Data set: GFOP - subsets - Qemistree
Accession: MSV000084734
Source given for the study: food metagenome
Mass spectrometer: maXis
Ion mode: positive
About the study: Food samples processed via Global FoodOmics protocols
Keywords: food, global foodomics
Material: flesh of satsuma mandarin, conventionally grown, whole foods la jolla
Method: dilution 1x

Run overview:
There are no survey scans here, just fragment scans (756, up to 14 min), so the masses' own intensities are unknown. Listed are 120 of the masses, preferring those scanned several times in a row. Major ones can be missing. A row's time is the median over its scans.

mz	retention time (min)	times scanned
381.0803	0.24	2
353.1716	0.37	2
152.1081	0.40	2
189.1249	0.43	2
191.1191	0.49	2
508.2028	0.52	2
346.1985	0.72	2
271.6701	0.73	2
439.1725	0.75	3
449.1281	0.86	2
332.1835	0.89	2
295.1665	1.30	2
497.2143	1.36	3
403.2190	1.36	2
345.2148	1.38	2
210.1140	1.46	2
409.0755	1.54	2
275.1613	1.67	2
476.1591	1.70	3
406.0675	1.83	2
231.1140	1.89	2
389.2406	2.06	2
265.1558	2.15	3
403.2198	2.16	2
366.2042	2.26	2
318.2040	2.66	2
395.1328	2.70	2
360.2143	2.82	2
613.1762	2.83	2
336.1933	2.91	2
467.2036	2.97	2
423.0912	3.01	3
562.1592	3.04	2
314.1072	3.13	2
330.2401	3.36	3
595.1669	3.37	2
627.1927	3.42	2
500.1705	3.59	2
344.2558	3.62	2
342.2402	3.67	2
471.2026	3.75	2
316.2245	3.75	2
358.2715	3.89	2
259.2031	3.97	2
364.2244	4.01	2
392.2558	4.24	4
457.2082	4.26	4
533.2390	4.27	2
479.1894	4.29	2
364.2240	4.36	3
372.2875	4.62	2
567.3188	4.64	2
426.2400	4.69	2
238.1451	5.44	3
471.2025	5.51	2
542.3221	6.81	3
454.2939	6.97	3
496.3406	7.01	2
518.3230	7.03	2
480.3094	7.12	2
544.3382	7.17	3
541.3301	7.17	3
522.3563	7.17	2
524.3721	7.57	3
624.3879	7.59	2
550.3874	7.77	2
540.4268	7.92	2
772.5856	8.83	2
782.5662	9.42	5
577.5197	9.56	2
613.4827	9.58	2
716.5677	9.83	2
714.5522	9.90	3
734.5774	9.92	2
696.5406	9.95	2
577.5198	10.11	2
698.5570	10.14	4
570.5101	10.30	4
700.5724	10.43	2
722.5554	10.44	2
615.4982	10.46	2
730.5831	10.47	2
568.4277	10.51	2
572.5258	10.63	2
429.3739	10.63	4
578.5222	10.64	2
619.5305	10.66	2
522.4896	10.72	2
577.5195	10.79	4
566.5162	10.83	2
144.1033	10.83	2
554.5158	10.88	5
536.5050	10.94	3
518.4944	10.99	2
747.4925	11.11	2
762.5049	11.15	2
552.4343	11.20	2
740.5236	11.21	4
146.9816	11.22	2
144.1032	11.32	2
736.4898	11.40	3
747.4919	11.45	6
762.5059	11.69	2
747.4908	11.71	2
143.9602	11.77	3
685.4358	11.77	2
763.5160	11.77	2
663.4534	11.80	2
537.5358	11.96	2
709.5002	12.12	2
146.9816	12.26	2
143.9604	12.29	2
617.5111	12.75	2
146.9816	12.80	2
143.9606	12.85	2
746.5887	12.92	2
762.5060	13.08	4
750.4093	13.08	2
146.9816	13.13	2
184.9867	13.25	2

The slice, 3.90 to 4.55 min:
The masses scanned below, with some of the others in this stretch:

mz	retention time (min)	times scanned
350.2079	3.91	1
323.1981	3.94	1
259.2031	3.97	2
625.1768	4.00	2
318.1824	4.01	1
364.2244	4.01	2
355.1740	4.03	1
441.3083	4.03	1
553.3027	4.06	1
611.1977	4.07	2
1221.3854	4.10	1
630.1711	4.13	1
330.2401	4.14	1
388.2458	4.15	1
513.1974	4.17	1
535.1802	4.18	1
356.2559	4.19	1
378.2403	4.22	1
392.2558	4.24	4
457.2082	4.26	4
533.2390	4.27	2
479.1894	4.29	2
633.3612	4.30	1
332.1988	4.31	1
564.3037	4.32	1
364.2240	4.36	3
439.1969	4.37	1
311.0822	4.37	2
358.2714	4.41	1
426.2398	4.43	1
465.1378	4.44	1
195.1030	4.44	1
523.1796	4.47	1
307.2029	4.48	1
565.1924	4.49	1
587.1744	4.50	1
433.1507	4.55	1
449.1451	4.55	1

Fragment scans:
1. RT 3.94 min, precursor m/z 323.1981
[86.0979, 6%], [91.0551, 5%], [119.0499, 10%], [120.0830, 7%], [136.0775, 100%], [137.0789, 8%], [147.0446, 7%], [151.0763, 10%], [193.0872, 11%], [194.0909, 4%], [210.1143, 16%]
Likely formula C17H26N2O4 ([M+H]+, ion C17H27N2O4+). Confidence 0.98. Class: Carboxylic acids and derivatives.
Structure candidates for C17H26N2O4 [M+H]+, most likely first: 16% CCOC(=O)C(Cc1ccc(O)cc1)NC(=O)C(N)CC(C)C (in silico); 84% something else
Assigned peaks: m/z 210.1143 C11H16NO3+; m/z 193.0872 C11H13O3+; m/z 151.0763 C9H11O2+; m/z 147.0446 C9H7O2+; m/z 136.0775 C8H10NO+; m/z 120.0830 C8H10N+; m/z 119.0499 C8H7O+; m/z 91.0551 C7H7+; m/z 86.0979 C5H12N+

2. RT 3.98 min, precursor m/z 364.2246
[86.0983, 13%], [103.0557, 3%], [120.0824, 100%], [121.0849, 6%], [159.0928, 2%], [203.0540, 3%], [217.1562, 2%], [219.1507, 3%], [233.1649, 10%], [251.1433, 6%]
Likely formula C19H29N3O4 ([M+H]+, ion C19H30N3O4+). Confidence 0.95.
Structure candidates for C19H29N3O4 [M+H]+, most likely first: 7% CCOC(=O)C(CC(C)C)NC(=O)C(Cc1ccccc1)NC(=O)CN; 5% CCOC(=O)C(NC(=O)C(Cc1ccccc1)NC(=O)CN)C(C)CC; 88% something else
Assigned peaks: m/z 233.1649 C14H21N2O+; m/z 120.0824 C8H10N+; m/z 86.0983 C5H12N+

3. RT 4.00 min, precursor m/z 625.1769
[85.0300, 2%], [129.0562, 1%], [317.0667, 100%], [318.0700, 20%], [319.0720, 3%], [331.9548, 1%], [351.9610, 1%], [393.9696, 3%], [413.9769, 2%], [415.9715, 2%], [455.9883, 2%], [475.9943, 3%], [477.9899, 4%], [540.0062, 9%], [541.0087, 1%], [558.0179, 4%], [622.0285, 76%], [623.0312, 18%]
The ion is C28H33O16+.

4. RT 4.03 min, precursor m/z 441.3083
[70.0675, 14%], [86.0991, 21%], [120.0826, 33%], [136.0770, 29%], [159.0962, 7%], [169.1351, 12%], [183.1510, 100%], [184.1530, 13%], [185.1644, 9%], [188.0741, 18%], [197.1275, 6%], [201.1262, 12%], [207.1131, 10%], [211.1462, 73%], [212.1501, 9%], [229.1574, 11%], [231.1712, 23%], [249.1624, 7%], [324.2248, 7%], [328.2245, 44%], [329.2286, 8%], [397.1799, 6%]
Small ions: 120.0826 C8H10N+. Possible markers: 120.0826 (phenylalanine immonium).

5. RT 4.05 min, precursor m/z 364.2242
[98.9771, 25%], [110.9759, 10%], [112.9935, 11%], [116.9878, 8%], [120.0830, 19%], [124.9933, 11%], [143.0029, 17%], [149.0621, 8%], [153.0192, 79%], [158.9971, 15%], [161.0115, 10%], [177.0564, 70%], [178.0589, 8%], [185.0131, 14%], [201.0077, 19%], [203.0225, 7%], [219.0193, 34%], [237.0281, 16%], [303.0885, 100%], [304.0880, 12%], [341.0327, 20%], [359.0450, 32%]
The ion is C19H30N3O4+. A better scan would help confirm this. Some main peaks are unassigned, so the spectrum may be mixed.

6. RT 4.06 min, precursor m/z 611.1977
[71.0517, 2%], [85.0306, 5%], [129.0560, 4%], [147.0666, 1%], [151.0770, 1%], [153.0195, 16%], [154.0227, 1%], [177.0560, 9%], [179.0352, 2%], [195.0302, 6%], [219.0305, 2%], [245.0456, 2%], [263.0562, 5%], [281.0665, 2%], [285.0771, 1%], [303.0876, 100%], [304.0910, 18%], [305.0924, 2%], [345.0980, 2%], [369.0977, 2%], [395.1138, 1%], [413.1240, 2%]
[M+H]+ of C28H34O15; a weak lead is Hesperidin, COc1ccc(C2CC(=O)c3c(O)cc(OC4OC(COC5OC(C)C(O)C(O)C5O)C(O)C(O)C4O)cc3O2)cc1O or something close to it. Confidence 0.52. Class: Flavonoids.
Assigned peaks: m/z 303.0876 C16H15O6+; m/z 263.0562 C13H11O6+; m/z 195.0302 C9H7O5+; m/z 177.0560 C10H9O3+; m/z 153.0195 C7H5O4+; m/z 129.0560 C6H9O3+; m/z 85.0306 C4H5O2+

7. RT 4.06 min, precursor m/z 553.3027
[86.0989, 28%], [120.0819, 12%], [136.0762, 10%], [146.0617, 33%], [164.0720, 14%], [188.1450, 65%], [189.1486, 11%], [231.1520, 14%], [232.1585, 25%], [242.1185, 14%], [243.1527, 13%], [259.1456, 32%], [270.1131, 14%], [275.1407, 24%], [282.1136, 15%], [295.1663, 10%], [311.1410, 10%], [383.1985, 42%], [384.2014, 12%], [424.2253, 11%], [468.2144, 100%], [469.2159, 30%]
The ion is C30H41N4O6+. Confidence 0.93.
Assigned peaks: m/z 468.2144 C25H30N3O6+ (loss of C5H11N); m/z 424.2253 C24H30N3O4+; m/z 311.1410 C18H19N2O3+; m/z 282.1136 C17H16NO3+; m/z 275.1407 C15H19N2O3+; m/z 259.1456 C15H19N2O2+; m/z 243.1527 C15H19N2O+; m/z 242.1185 C15H16NO2+; m/z 231.1520 C14H19N2O+; m/z 188.1450 C13H18N+; m/z 164.0720 C9H10NO2+; m/z 146.0617 C9H8NO+; m/z 136.0762 C8H10NO+; m/z 120.0819 C8H10N+

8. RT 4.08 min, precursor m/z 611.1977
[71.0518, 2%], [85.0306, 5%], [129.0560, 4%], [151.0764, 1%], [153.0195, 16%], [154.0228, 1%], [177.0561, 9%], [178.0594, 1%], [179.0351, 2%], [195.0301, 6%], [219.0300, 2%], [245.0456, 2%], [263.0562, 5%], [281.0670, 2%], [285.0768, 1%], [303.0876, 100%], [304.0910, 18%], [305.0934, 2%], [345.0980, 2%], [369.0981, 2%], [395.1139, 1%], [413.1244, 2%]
[M+H]+ of C28H34O15; a weak lead is Hesperidin, COc1ccc(C2CC(=O)c3c(O)cc(OC4OC(COC5OC(C)C(O)C(O)C5O)C(O)C(O)C4O)cc3O2)cc1O or something close to it. Confidence 0.52. Class: Flavonoids.
Assigned peaks: m/z 303.0876 C16H15O6+; m/z 263.0562 C13H11O6+; m/z 195.0301 C9H7O5+; m/z 177.0561 C10H9O3+; m/z 153.0195 C7H5O4+; m/z 129.0560 C6H9O3+; m/z 85.0306 C4H5O2+

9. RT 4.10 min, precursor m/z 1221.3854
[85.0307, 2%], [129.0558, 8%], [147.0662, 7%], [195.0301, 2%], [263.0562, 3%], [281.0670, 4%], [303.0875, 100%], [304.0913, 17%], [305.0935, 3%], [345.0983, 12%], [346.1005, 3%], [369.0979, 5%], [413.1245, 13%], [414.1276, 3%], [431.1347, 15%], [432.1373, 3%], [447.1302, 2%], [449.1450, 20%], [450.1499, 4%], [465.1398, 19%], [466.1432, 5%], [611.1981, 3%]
Elutes with scan 6, and together they fit one molecule, C28H34O15, as [M+H]+ there and [2M+H]+ here. So this ion is probably C56H69O30+.
Structure candidates for C28H34O15 [2M+H]+, most likely first: 24% Hesperidin, COc1ccc(C2CC(=O)c3c(O)cc(OC4OC(COC5OC(C)C(O)C(O)C5O)C(O)C(O)C4O)cc3O2)cc1O; 15% Neohesperidin, COc1ccc(C2CC(=O)c3c(O)cc(OC4OC(CO)C(O)C(O)C4OC4OC(C)C(O)C(O)C4O)cc3O2)cc1O; 61% something else
Assigned peaks: m/z 369.0979 C20H17O7+; m/z 345.0983 C18H17O7+; m/z 303.0875 C16H15O6+; m/z 281.0670 C13H13O7+; m/z 147.0662 C6H11O4+; m/z 129.0558 C6H9O3+

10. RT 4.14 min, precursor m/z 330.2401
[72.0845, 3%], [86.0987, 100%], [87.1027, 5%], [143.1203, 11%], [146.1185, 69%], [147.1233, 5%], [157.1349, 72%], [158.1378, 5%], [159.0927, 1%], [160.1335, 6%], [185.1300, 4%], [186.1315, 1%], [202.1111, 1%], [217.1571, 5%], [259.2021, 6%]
Likely formula C16H31N3O4 ([M+H]+, ion C16H32N3O4+). Confidence 0.98. Class: Polypeptides.
Assigned peaks: m/z 259.2021 C13H27N2O3+ (loss of C3H5NO); m/z 217.1571 C10H21N2O3+; m/z 185.1300 C9H17N2O2+; m/z 160.1335 C8H18NO2+; m/z 157.1349 C8H17N2O+; m/z 146.1185 C7H16NO2+; m/z 143.1203 C7H15N2O+; m/z 86.0987 C5H12N+

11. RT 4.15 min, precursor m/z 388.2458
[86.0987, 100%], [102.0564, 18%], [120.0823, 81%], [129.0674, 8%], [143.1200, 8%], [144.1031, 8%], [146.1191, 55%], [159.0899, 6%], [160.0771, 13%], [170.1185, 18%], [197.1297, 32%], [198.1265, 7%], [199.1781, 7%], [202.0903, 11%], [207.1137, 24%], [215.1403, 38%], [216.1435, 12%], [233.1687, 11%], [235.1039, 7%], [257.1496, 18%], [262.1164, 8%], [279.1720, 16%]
Small ions: 120.0823 C8H10N+, 102.0564 C4H8NO2+, 86.0987 C5H12N+. Possible markers: 120.0823 (phenylalanine immonium), 86.0987 (leucine or isoleucine immonium). Ranked ion formulas (unconfirmed): C18H34N3O6+, score 0.19.

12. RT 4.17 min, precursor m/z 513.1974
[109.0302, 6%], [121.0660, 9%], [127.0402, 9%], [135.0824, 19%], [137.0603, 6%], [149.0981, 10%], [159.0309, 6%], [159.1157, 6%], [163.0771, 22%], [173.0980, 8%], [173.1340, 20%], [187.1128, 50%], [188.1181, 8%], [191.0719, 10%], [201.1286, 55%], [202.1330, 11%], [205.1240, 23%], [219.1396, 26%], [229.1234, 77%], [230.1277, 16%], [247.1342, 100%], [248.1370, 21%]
Likely formula C24H32O12 ([M+H]+, ion C24H33O12+). Confidence 0.89. Class: Prenol lipids.
Assigned peaks: m/z 247.1342 C15H19O3+; m/z 229.1234 C15H17O2+; m/z 219.1396 C14H19O2+; m/z 205.1240 C13H17O2+; m/z 201.1286 C14H17O+; m/z 191.0719 C11H11O3+; m/z 187.1128 C13H15O+; m/z 173.1340 C13H17+; m/z 173.0980 C12H13O+; m/z 163.0771 C10H11O2+; m/z 159.0309 C6H7O5+; m/z 149.0981 C10H13O+; m/z 137.0603 C8H9O2+; m/z 135.0824 C9H11O+; m/z 127.0402 C6H7O3+; m/z 121.0660 C8H9O+; m/z 109.0302 C6H5O2+

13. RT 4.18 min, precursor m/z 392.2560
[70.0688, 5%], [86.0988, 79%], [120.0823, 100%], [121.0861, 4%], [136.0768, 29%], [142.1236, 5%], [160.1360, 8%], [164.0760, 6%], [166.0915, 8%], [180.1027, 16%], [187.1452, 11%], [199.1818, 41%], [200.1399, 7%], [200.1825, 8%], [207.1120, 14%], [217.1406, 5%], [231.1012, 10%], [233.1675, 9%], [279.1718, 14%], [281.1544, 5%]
Likely formula C21H33N3O4 ([M+H]+, ion C21H34N3O4+). Confidence 0.95.
Structure candidates for C21H33N3O4 [M+H]+, most likely first: 23% Leu-Leu-Phe, CC(C)CC(N)C(=O)NC(CC(C)C)C(=O)NC(Cc1ccccc1)C(=O)O; 4% Ile-Leu-Phe, CCC(C)C(N)C(=O)NC(CC(C)C)C(=O)NC(Cc1ccccc1)C(=O)O; 3% Leu-Ile-Phe, CCC(C)C(NC(=O)C(N)CC(C)C)C(=O)NC(Cc1ccccc1)C(=O)O; 70% something else
Assigned peaks: m/z 279.1718 C15H23N2O3+; m/z 233.1675 C14H21N2O+; m/z 200.1399 C9H18N3O2+; m/z 199.1818 C11H23N2O+; m/z 187.1452 C9H19N2O2+; m/z 180.1027 C10H14NO2+; m/z 160.1360 C8H18NO2+; m/z 142.1236 C8H16NO+; m/z 136.0768 C8H10NO+; m/z 120.0823 C8H10N+

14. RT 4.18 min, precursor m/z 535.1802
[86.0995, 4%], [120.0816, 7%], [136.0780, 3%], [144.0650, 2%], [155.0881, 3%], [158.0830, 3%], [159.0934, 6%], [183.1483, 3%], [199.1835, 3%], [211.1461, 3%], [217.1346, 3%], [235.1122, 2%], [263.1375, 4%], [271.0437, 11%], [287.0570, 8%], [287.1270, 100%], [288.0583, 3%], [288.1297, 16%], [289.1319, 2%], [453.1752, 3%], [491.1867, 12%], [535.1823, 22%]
Appears at about the same time as scan 12, and the two masses fit one molecule, C24H32O12, as [M+H]+ there and [M+Na]+ here. That would make the ion C24H32NaO12+.
Assigned peaks: m/z 535.1823 precursor; m/z 287.1270 C15H20NaO4+

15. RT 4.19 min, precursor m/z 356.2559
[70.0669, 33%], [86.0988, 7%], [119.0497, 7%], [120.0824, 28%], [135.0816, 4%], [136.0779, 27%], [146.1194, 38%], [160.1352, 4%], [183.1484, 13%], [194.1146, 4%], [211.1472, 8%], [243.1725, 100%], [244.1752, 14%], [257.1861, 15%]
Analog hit: diprotin A | CCC(C)C(N)C(=O)N1CCCC1C(=O)NC(C(=O)O)C(C)CC | [M+H]+ | delta +14.0157 | +CH2. Likely C18H33N3O4, observed as [M+H]+. Treat the relationship as a lead only.
Assigned peaks: m/z 243.1725 C12H23N2O3+; m/z 211.1472 C11H19N2O2+; m/z 146.1194 C7H16NO2+; m/z 119.0497 C8H7O+; m/z 70.0669 C4H8N+

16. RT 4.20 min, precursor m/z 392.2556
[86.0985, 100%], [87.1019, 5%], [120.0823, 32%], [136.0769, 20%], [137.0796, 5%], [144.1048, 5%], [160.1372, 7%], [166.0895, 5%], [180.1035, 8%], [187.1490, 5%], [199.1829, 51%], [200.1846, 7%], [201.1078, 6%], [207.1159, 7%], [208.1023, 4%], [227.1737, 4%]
[M+H]+ of C21H33N3O4; a weak lead is Leu-Leu-Phe, CC(C)CC(N)C(=O)NC(CC(C)C)C(=O)NC(Cc1ccccc1)C(=O)O or something close to it. Confidence 0.52. Class: Polypeptides.
Structure candidates for C21H33N3O4 [M+H]+, most likely first: 21% Leu-Leu-Phe, CC(C)CC(N)C(=O)NC(CC(C)C)C(=O)NC(Cc1ccccc1)C(=O)O; 5% Ile-Leu-Phe, CCC(C)C(N)C(=O)NC(CC(C)C)C(=O)NC(Cc1ccccc1)C(=O)O; 5% Leu-Ile-Phe, CCC(C)C(NC(=O)C(N)CC(C)C)C(=O)NC(Cc1ccccc1)C(=O)O; 4% Ile-Ile-Phe, CCC(C)C(N)C(=O)NC(C(=O)NC(Cc1ccccc1)C(=O)O)C(C)CC; 65% something else
Assigned peaks: m/z 207.1159 C11H15N2O2+; m/z 199.1829 C11H23N2O+; m/z 187.1490 C14H19+; m/z 180.1035 C10H14NO2+; m/z 136.0769 C8H10NO+; m/z 120.0823 C8H10N+; m/z 86.0985 C5H12N+

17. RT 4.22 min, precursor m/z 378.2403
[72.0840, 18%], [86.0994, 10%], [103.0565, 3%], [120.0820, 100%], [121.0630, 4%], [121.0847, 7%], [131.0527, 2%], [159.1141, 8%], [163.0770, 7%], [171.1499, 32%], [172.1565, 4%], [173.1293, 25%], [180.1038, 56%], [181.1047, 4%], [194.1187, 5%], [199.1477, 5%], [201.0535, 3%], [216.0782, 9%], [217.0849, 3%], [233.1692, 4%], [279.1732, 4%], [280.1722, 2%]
Comes out with scan 15, and together they fit one molecule, C18H33N3O4, as [M+H]+ there and [M+Na]+ here. From this scan alone: Likely formula C20H31N3O4 ([M+H]+, ion C20H32N3O4+). Confidence 0.94. Class: Polypeptides.
Structure candidates for C20H31N3O4 [M+H]+, most likely first: 21% COC(=O)C(Cc1ccccc1)NC(=O)C(NC(=O)C(N)C(C)C)C(C)C (in silico); 79% something else
Assigned peaks: m/z 279.1732 C15H23N2O3+ (loss of C5H9NO); m/z 199.1477 C10H19N2O2+; m/z 194.1187 C11H16NO2+; m/z 180.1038 C10H14NO2+; m/z 173.1293 C8H17N2O2+; m/z 171.1499 C9H19N2O+; m/z 163.0770 C10H11O2+; m/z 159.1141 C7H15N2O2+; m/z 120.0820 C8H10N+

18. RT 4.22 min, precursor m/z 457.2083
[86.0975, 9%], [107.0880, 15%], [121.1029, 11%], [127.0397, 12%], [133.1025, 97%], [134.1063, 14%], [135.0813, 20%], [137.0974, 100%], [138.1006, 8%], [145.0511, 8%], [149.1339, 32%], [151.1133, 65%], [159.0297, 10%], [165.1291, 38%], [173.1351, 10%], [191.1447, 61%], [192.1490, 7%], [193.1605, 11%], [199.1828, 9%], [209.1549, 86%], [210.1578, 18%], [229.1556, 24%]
The ion is C22H33O10+. Confidence 1.00. Class: Fatty Acyls.
Assigned peaks: m/z 209.1549 C13H21O2+; m/z 193.1605 C13H21O+; m/z 191.1447 C13H19O+; m/z 173.1351 C13H17+; m/z 165.1291 C11H17O+; m/z 159.0297 C6H7O5+; m/z 151.1133 C10H15O+; m/z 149.1339 C11H17+; m/z 145.0511 C6H9O4+; m/z 137.0974 C9H13O+; m/z 135.0813 C9H11O+; m/z 133.1025 C10H13+; m/z 127.0397 C6H7O3+; m/z 121.1029 C9H13+

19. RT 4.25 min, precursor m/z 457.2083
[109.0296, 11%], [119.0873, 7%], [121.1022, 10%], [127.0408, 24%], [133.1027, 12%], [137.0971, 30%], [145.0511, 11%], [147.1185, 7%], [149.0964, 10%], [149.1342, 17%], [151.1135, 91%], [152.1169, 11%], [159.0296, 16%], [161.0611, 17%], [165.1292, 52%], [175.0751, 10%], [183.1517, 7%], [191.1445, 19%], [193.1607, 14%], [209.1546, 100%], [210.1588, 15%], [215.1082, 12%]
Likely formula C22H32O10 ([M+H]+, ion C22H33O10+). Confidence 0.94. Class: Fatty Acyls.
Structure candidates for C22H32O10 [M+H]+, most likely first: 15% CC1=CC(=O)CC(C)(C)C1C=CC(C)OC1OC(COC(=O)CC(=O)O)C(O)C(O)C1O (in silico); 85% something else
Assigned peaks: m/z 215.1082 C14H15O2+; m/z 209.1546 C13H21O2+; m/z 193.1607 C13H21O+; m/z 191.1445 C13H19O+; m/z 175.0751 C11H11O2+; m/z 165.1292 C11H17O+; m/z 161.0611 C10H9O2+; m/z 159.0296 C6H7O5+; m/z 151.1135 C10H15O+; m/z 149.1342 C11H17+; m/z 149.0964 C10H13O+; m/z 147.1185 C11H15+; m/z 145.0511 C6H9O4+; m/z 137.0971 C9H13O+; m/z 133.1027 C10H13+; m/z 127.0408 C6H7O3+; m/z 121.1022 C9H13+; m/z 119.0873 C9H11+; m/z 109.0296 C6H5O2+

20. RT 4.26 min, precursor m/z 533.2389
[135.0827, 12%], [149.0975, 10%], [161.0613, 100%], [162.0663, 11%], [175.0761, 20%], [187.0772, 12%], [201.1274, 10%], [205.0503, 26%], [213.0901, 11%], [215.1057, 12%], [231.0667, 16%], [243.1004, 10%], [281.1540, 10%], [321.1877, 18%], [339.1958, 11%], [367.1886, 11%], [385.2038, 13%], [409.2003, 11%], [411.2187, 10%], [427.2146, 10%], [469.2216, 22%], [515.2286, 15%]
Likely formula C28H36O10 ([M+H]+, ion C28H37O10+). Confidence 0.95.
Structure candidates for C28H36O10 [M+H]+, most likely first: 41% Nomilinic acid, CC(=O)OC(CC(=O)O)C1(C)C(C(C)(C)O)CC(=O)C2(C)C1CCC1(C)C(c3ccoc3)OC(=O)C3OC312; 3% CC(=O)OC1CC(=O)OCC12C(C(C)(C)O)CC(O)C1(C)C2CCC2(C)C(c3ccoc3)OC(=O)C3OC321; 3% CC(=O)OC1CC2C(C)(C)OC(=O)CC(O)C2(C)C2C(O)CC3(C)C(c4ccoc4)OC(=O)C4OC43C12C; 3% CC(=O)OC1CC(=O)OC(C)(C)C2C(O)C(O)C3(C)C(CCC4(C)C(c5ccoc5)OC(=O)C5OC543)C12C (in silico); 3% CC(=O)OC(C)(C)C1C(=O)CC2(C)C(CCC3(C)C(c4ccoc4)OC(=O)C4OC432)C1(C)C(O)CC(=O)O; 47% something else
Assigned peaks: m/z 515.2286 C28H35O9+ (loss of H2O); m/z 469.2216 C27H33O7+ (loss of CH2O2 + H2O); m/z 427.2146 C25H31O6+; m/z 411.2187 C25H31O5+; m/z 409.2003 C25H29O5+; m/z 385.2038 C23H29O5+; m/z 339.1958 C22H27O3+; m/z 321.1877 C22H25O2+; m/z 281.1540 C19H21O2+; m/z 231.0667 C13H11O4+; m/z 205.0503 C11H9O4+; m/z 201.1274 C14H17O+; m/z 187.0772 C12H11O2+; m/z 175.0761 C11H11O2+; m/z 161.0613 C10H9O2+; m/z 149.0975 C10H13O+; m/z 135.0827 C9H11O+

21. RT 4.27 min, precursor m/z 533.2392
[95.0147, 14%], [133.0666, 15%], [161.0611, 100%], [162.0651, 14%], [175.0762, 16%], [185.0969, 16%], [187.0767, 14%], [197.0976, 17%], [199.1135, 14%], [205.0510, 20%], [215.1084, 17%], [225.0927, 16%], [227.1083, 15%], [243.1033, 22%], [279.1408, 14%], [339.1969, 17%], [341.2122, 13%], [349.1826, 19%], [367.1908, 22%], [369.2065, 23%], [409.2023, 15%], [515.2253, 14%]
Likely formula C28H36O10 ([M+H]+, ion C28H37O10+). Confidence 0.98.
Structure candidates for C28H36O10 [M+H]+, most likely first: 48% Nomilinic acid, CC(=O)OC(CC(=O)O)C1(C)C(C(C)(C)O)CC(=O)C2(C)C1CCC1(C)C(c3ccoc3)OC(=O)C3OC312; 6% CC(=O)OC(C)(C)C1C(=O)CC2(C)C(CCC3(C)C(c4ccoc4)OC(=O)C4OC432)C1(C)C(O)CC(=O)O; 5% CC(=O)OC1CC2C(C)(C)OC(=O)CC(O)C2(C)C2C(O)CC3(C)C(c4ccoc4)OC(=O)C4OC43C12C; 41% something else
Assigned peaks: m/z 409.2023 C25H29O5+; m/z 369.2065 C23H29O4+; m/z 367.1908 C23H27O4+; m/z 349.1826 C23H25O3+; m/z 341.2122 C22H29O3+; m/z 339.1969 C22H27O3+; m/z 279.1408 C19H19O2+; m/z 243.1033 C15H15O3+; m/z 227.1083 C15H15O2+; m/z 225.0927 C15H13O2+; m/z 215.1084 C14H15O2+; m/z 205.0510 C11H9O4+; m/z 199.1135 C14H15O+; m/z 197.0976 C14H13O+; m/z 187.0767 C12H11O2+; m/z 185.0969 C13H13O+; m/z 175.0762 C11H11O2+; m/z 161.0611 C10H9O2+; m/z 133.0666 C9H9O+; m/z 95.0147 C5H3O2+

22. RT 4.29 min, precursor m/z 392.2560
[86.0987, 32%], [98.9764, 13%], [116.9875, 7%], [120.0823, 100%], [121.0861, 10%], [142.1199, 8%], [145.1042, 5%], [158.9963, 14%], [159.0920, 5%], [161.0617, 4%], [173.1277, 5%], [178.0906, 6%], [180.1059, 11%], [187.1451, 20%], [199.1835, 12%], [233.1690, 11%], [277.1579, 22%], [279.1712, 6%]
Likely formula C21H33N3O4 ([M+H]+, ion C21H34N3O4+). Confidence 0.76.
Structure candidates for C21H33N3O4 [M+H]+, most likely first: 13% Leu-Phe-Leu, CC(C)CC(N)C(=O)NC(Cc1ccccc1)C(=O)NC(CC(C)C)C(=O)O; 11% Leu-Leu-Phe, CC(C)CC(N)C(=O)NC(CC(C)C)C(=O)NC(Cc1ccccc1)C(=O)O; 5% Ile-Phe-Leu, CCC(C)C(N)C(=O)NC(Cc1ccccc1)C(=O)NC(CC(C)C)C(=O)O; 5% Ile-Phe-Ile, CCC(C)C(N)C(=O)NC(Cc1ccccc1)C(=O)NC(C(=O)O)C(C)CC; 4% Leu-Phe-Ile, CCC(C)C(NC(=O)C(Cc1ccccc1)NC(=O)C(N)CC(C)C)C(=O)O; 62% something else
Assigned peaks: m/z 279.1712 C15H23N2O3+; m/z 277.1579 C15H21N2O3+; m/z 233.1690 C14H21N2O+; m/z 199.1835 C11H23N2O+; m/z 187.1451 C9H19N2O2+; m/z 161.0617 C10H9O2+; m/z 159.0920 C10H11N2+; m/z 120.0823 C8H10N+; m/z 86.0987 C5H12N+

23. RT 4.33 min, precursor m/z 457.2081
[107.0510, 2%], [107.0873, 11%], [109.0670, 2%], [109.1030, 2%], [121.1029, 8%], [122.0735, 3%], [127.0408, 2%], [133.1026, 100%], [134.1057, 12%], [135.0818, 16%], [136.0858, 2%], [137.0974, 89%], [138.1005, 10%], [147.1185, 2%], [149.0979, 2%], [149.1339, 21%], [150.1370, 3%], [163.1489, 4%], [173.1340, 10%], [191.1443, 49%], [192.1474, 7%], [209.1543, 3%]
The ion is C22H33O10+. Confidence 0.98. Class: Fatty Acyls.
Assigned peaks: m/z 191.1443 C13H19O+; m/z 173.1340 C13H17+; m/z 163.1489 C12H19+; m/z 149.1339 C11H17+; m/z 137.0974 C9H13O+; m/z 135.0818 C9H11O+; m/z 133.1026 C10H13+; m/z 121.1029 C9H13+; m/z 107.0873 C8H11+

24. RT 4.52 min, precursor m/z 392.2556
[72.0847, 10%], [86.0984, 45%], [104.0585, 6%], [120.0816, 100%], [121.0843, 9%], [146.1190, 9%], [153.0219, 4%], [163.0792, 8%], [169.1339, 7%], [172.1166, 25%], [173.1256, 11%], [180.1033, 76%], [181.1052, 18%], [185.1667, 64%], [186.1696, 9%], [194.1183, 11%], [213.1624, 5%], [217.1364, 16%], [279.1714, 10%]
Likely formula C21H33N3O4 ([M+H]+, ion C21H34N3O4+). Confidence 0.95. Class: Polypeptides.
Assigned peaks: m/z 279.1714 C15H23N2O3+; m/z 217.1364 C13H17N2O+; m/z 213.1624 C11H21N2O2+; m/z 194.1183 C11H16NO2+; m/z 185.1667 C10H21N2O+; m/z 180.1033 C10H14NO2+; m/z 169.1339 C9H17N2O+; m/z 146.1190 C7H16NO2+; m/z 120.0816 C8H10N+; m/z 86.0984 C5H12N+

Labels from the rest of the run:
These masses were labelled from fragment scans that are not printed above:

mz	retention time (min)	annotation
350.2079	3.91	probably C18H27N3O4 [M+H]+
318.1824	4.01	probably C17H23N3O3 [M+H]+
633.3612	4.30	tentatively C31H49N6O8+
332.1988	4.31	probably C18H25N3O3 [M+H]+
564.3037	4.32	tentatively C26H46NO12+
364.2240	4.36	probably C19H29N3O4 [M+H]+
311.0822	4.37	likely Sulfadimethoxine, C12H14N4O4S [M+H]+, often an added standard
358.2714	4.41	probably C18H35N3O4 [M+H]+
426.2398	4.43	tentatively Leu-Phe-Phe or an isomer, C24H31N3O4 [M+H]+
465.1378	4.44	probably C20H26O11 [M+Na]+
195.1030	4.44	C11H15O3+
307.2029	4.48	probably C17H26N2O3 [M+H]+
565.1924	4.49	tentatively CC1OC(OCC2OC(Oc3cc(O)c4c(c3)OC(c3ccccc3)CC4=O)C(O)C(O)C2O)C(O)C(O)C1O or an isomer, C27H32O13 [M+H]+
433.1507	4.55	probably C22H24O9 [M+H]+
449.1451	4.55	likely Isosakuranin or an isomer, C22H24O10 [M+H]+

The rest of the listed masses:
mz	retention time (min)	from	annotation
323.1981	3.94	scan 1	probably C17H26N2O4 [M+H]+
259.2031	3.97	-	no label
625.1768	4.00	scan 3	probably C28H33O16+
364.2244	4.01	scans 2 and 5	probably C19H29N3O4 [M+H]+
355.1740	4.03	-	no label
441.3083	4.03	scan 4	no label
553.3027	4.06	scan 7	C30H41N4O6+
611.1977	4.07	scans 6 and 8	tentatively Hesperidin or an isomer, C28H34O15 [M+H]+
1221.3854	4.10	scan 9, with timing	probably [2M+H]+ of the molecule that gives 611.1977 (tentatively Hesperidin or an isomer)
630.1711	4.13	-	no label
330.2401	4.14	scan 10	probably C16H31N3O4 [M+H]+
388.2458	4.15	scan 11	no label
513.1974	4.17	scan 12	probably C24H32O12 [M+H]+
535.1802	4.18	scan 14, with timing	probably [M+Na]+ of the molecule that gives 513.1974 (C24H32O12)
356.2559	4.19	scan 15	probably C18H33N3O4 [M+H]+
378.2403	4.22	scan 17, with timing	probably C20H31N3O4 [M+H]+, though it may just be [M+Na]+ of the molecule that gives 356.2559 (C18H33N3O4)
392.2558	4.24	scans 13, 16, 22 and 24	tentatively Leu-Leu-Phe or an isomer, C21H33N3O4 [M+H]+
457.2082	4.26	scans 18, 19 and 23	probably C22H32O10 [M+H]+
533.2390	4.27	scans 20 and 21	probably C28H36O10 [M+H]+
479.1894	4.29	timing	probably [M+Na]+ of the molecule that gives 457.2082 (C22H32O10)
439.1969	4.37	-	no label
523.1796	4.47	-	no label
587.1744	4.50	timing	probably [M+Na]+ of the molecule that gives 565.1924 (C27H32O13)

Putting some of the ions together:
- At 4.07 min, 2 masses probably come from one molecule, tentatively Hesperidin or an isomer (C28H34O15): 611.1977 [M+H]+ and 1221.3854 [2M+H]+.
- At 4.17 min, 2 masses probably come from one molecule, C24H32O12: 513.1974 [M+H]+ and 535.1802 [M+Na]+.
- At 4.26 min, 2 masses probably come from one molecule, C22H32O10: 457.2082 [M+H]+ and 479.1894 [M+Na]+.
- At 4.49 min, 2 masses probably come from one molecule, tentatively CC1OC(OCC2OC(Oc3cc(O)c4c(c3)OC(c3ccccc3)CC4=O)C(O)C(O)C2O)C(O)C(O)C1O or an isomer (C27H32O13): 565.1924 [M+H]+ and 587.1744 [M+Na]+.